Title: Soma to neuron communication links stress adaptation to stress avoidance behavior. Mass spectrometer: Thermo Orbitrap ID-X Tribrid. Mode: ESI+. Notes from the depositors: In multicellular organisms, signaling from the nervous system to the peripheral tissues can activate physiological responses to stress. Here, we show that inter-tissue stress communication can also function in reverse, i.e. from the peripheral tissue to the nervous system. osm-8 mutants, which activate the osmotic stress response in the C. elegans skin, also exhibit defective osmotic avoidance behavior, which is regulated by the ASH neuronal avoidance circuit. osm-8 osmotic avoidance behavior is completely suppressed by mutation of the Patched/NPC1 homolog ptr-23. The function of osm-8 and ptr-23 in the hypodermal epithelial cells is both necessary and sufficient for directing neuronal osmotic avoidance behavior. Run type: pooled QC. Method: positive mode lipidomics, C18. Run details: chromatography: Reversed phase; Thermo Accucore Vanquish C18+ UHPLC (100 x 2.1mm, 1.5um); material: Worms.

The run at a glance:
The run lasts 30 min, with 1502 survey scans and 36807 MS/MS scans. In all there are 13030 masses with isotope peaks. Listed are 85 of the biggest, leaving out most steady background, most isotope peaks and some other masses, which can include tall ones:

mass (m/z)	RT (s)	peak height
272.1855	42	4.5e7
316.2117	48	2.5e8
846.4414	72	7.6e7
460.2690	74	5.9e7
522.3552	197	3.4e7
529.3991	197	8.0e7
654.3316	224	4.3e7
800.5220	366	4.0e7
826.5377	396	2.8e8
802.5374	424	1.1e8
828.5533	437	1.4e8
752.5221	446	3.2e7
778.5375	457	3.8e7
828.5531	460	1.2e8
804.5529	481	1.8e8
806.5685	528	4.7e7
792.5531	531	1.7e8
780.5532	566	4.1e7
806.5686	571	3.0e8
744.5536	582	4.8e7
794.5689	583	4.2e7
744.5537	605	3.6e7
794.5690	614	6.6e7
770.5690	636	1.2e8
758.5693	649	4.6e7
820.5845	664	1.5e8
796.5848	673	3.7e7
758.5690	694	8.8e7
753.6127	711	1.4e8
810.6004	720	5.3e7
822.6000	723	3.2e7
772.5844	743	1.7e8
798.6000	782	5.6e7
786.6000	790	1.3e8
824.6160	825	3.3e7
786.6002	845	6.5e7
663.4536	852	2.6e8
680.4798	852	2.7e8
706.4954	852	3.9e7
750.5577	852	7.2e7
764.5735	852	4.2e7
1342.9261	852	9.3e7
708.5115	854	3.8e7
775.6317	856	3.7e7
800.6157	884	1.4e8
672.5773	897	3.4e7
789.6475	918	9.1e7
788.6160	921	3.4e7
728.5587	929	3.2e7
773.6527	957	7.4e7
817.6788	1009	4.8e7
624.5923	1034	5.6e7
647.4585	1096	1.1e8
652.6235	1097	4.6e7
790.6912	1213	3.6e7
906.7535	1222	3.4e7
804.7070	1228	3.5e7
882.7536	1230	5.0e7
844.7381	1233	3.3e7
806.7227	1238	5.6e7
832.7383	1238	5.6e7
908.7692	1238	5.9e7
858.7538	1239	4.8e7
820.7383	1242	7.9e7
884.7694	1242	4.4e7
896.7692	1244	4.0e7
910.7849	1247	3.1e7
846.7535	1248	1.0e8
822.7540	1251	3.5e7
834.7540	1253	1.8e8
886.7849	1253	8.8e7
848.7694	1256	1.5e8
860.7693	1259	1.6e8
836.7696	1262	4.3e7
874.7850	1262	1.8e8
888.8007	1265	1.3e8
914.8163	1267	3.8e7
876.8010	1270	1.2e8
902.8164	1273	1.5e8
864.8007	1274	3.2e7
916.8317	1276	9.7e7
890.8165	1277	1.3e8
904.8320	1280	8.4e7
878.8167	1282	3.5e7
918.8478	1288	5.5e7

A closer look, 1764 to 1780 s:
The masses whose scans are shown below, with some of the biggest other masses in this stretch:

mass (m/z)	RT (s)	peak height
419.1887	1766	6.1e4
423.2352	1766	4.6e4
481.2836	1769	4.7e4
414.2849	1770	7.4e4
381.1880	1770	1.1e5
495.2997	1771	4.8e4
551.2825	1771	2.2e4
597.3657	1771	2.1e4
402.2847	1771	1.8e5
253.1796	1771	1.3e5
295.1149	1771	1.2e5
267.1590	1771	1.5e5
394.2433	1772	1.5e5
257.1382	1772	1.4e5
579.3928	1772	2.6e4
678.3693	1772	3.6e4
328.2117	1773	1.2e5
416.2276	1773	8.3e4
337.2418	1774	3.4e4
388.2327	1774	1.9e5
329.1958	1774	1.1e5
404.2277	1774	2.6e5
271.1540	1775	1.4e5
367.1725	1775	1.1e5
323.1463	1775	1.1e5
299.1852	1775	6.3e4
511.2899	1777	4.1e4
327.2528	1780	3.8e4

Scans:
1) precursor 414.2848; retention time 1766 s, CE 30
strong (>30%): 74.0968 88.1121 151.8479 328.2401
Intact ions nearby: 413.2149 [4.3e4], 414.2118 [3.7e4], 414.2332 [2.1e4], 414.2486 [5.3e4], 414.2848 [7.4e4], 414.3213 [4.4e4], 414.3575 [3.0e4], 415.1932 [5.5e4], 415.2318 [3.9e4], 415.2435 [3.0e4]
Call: Ion formula probably C22H40NO6+. Another ion of the same compound would help confirm this. Estimated probability 0.69. The spectrum may be mixed.
Peak formulas, by exact mass: m/z 74.0968 C4H12N+; m/z 88.1121 C5H14N+

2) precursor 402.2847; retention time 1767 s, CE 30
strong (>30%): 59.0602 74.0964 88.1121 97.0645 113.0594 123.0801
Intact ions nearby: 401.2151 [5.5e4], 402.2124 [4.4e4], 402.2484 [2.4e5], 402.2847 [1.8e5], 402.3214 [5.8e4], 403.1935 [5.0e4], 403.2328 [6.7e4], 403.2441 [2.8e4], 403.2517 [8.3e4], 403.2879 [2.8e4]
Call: Ion formula probably C21H40NO6+. This scan alone may not settle the call. Estimated probability 0.88. The spectrum may be mixed.
Peak formulas, by exact mass: m/z 74.0964 C4H12N+; m/z 88.1121 C5H14N+; m/z 97.0645 C6H9O+; m/z 113.0594 C6H9O2+; m/z 123.0801 C8H11O+

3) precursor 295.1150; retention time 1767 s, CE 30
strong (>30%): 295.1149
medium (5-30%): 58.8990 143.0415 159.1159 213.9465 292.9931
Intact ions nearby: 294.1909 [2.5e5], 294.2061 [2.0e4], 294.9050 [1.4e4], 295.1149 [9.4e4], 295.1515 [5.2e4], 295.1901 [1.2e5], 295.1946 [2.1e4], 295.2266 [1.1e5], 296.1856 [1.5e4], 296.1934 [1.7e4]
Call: Composition C13H20NaO6+; not identified further. Another ion of the same compound would help confirm this. The spectrum may be mixed.

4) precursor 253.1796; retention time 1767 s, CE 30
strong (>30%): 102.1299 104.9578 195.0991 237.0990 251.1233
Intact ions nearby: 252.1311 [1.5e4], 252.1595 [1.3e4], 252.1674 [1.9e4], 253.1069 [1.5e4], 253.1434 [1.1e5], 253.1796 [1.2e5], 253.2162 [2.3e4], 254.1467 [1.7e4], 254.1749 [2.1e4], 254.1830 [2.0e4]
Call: Composition C15H25O3+; not identified further. This scan alone may not settle the call. Some main peaks are unassigned, so the spectrum may be mixed. The spectrum may be mixed.

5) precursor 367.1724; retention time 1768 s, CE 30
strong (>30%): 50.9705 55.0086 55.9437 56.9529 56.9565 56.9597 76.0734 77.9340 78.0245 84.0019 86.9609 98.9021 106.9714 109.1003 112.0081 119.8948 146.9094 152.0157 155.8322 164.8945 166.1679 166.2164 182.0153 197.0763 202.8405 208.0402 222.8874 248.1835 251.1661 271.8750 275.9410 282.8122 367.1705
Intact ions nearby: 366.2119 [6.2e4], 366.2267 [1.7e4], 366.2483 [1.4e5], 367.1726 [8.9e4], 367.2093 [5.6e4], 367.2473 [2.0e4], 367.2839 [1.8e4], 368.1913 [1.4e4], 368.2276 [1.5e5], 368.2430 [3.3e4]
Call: Composition C17H28NaO7+; not identified further. Another ion of the same compound would help confirm this. Some main peaks are unassigned, so the spectrum may be mixed. The spectrum may be mixed.

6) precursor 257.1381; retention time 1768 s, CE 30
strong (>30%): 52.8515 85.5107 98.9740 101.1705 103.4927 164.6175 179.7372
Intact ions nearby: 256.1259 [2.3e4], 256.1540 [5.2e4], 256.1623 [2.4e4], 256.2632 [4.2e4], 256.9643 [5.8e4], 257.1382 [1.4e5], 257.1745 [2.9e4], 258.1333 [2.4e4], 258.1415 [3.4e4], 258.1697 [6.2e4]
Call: Ion formula probably C13H21O5+. Another ion of the same compound would help confirm this. Some main peaks are unassigned, so the spectrum may be mixed.

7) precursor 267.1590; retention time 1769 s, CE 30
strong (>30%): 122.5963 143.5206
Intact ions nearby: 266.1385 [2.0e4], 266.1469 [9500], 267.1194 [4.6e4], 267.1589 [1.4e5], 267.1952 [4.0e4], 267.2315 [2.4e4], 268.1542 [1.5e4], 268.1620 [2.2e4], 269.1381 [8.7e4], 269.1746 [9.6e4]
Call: Composition C15H23O4+; not identified further. This scan alone may not settle the call. Some main peaks are unassigned, so the spectrum may be mixed.

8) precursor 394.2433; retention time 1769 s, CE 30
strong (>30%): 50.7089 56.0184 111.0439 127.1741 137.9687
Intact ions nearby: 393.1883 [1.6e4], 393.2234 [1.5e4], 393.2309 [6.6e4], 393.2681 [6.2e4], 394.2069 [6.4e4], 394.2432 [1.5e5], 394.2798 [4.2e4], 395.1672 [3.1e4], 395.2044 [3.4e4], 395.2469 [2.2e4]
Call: Ion formula probably C18H36NO8+. Another ion of the same compound would help confirm this. Some main peaks are unassigned, so the spectrum may be mixed.

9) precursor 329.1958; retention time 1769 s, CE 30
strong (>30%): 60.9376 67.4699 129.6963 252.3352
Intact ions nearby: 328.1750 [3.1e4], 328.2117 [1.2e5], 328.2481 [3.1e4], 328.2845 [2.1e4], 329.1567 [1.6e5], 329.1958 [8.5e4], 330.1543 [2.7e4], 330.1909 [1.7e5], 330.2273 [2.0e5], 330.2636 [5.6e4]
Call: Ion formula probably C17H29O6+. Another ion of the same compound would help confirm this. Some main peaks are unassigned, so the spectrum may be mixed. The spectrum may be mixed.

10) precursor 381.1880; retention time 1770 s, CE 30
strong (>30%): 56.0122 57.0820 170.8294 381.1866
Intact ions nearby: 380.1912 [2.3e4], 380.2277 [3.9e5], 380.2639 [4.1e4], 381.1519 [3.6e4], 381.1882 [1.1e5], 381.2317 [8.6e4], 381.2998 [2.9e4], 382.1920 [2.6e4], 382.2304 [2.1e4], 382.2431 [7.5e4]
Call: Ion formula probably C18H30NaO7+. Another ion of the same compound would help confirm this. Some main peaks are unassigned, so the spectrum may be mixed. The spectrum may be mixed.

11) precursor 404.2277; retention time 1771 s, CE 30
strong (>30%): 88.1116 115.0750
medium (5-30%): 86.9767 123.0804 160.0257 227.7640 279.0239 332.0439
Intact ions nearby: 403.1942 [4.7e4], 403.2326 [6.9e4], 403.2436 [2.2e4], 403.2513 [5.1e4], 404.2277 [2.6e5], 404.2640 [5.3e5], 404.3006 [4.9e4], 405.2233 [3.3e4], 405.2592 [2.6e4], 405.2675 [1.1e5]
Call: By mass alone: 123.0804 C8H11O+, 115.0750 C6H11O2+, 88.1116 C5H14N+. The spectrum may be mixed.

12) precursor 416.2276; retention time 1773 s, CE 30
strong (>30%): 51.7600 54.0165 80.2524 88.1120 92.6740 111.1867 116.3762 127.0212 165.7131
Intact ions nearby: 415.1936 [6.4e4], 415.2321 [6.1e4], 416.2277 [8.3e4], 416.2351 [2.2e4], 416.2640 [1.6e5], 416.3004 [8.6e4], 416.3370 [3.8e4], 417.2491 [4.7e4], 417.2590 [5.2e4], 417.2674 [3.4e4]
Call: Ion formula probably C20H34NO8+. Another ion of the same compound would help confirm this. Some main peaks are unassigned, so the spectrum may be mixed. The spectrum may be mixed.

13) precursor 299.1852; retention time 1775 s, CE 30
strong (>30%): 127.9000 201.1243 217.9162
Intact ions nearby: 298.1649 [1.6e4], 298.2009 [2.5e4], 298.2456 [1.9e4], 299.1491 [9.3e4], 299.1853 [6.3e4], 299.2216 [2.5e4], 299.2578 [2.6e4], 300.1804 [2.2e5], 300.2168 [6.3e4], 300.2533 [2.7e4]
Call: Ion formula probably C16H27O5+. Another ion of the same compound would help confirm this. Some main peaks are unassigned, so the spectrum may be mixed. The spectrum may be mixed.

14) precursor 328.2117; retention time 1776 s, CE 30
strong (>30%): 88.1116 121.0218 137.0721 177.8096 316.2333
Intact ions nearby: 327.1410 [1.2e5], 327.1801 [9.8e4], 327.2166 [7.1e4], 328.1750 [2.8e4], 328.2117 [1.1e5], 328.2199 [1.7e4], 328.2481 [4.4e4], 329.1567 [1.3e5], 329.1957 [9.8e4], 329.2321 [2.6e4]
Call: Ion formula probably C17H30NO5+. Some main peaks are unassigned, so the spectrum may be mixed. The spectrum may be mixed.

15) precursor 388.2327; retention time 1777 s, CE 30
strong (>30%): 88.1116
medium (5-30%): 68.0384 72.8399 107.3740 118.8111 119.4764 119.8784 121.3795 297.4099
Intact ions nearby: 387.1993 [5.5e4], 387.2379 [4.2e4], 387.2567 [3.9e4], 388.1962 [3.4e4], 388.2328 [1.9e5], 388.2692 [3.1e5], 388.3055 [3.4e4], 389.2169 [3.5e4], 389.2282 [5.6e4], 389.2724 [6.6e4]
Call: Ion formula probably C19H34NO7+. This scan alone may not settle the call. Some main peaks are unassigned, so the spectrum may be mixed. The spectrum may be mixed.

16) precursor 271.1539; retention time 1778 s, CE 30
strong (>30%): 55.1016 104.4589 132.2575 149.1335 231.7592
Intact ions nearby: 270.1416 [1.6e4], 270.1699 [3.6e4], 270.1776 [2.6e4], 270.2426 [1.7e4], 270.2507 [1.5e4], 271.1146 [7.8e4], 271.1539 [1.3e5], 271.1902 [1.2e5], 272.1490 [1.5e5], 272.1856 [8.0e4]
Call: Ion formula probably C14H23O5+. This scan alone may not settle the call. Some main peaks are unassigned, so the spectrum may be mixed. The spectrum may be mixed.

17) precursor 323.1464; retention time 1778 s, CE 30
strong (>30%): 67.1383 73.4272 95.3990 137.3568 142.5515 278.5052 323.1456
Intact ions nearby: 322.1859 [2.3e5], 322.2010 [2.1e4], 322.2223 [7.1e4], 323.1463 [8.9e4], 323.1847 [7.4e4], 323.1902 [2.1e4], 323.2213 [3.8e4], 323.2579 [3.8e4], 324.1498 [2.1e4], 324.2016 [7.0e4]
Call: Ion formula probably C15H24NaO6+. Another ion of the same compound would help confirm this. Some main peaks are unassigned, so the spectrum may be mixed. The spectrum may be mixed.

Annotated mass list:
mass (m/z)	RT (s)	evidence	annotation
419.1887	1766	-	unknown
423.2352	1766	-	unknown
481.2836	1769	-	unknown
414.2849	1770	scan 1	tentatively C22H40NO6+ (the spectrum may be mixed)
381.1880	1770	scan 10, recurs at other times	tentatively C18H30NaO7+ (the spectrum may be mixed) (perhaps background, or a peak's tail)
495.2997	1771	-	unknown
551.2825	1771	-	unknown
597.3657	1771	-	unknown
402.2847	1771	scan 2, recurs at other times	tentatively C21H40NO6+ (the spectrum may be mixed) (perhaps background, or a peak's tail)
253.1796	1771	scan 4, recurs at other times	probably C15H25O3+ (the spectrum may be mixed) (perhaps background, or a peak's tail)
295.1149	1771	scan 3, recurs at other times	probably C13H20NaO6+ (the spectrum may be mixed) (perhaps background, or a peak's tail)
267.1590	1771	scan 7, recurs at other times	probably C15H23O4+ (the spectrum may be mixed) (perhaps background, or a peak's tail)
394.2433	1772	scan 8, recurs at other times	tentatively C18H36NO8+ (the spectrum may be mixed) (perhaps background, or a peak's tail)
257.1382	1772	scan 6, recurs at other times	tentatively C13H21O5+ (the spectrum may be mixed) (perhaps background, or a peak's tail)
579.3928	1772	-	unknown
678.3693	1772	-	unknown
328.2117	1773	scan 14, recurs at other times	tentatively C17H30NO5+ (the spectrum may be mixed) (perhaps background, or a peak's tail)
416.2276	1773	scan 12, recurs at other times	tentatively C20H34NO8+ (the spectrum may be mixed) (perhaps background, or a peak's tail)
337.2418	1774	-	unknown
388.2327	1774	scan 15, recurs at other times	tentatively C19H34NO7+ (the spectrum may be mixed) (perhaps background, or a peak's tail)
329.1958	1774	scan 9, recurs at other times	tentatively C17H29O6+ (the spectrum may be mixed) (perhaps background, or a peak's tail)
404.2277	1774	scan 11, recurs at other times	unknown (perhaps background, or a peak's tail)
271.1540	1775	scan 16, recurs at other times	tentatively C14H23O5+ (the spectrum may be mixed) (perhaps background, or a peak's tail)
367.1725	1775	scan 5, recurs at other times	probably C17H28NaO7+ (the spectrum may be mixed) (perhaps background, or a peak's tail)
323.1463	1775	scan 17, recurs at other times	tentatively C15H24NaO6+ (the spectrum may be mixed) (perhaps background, or a peak's tail)
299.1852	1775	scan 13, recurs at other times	tentatively C16H27O5+ (the spectrum may be mixed) (perhaps background, or a peak's tail)
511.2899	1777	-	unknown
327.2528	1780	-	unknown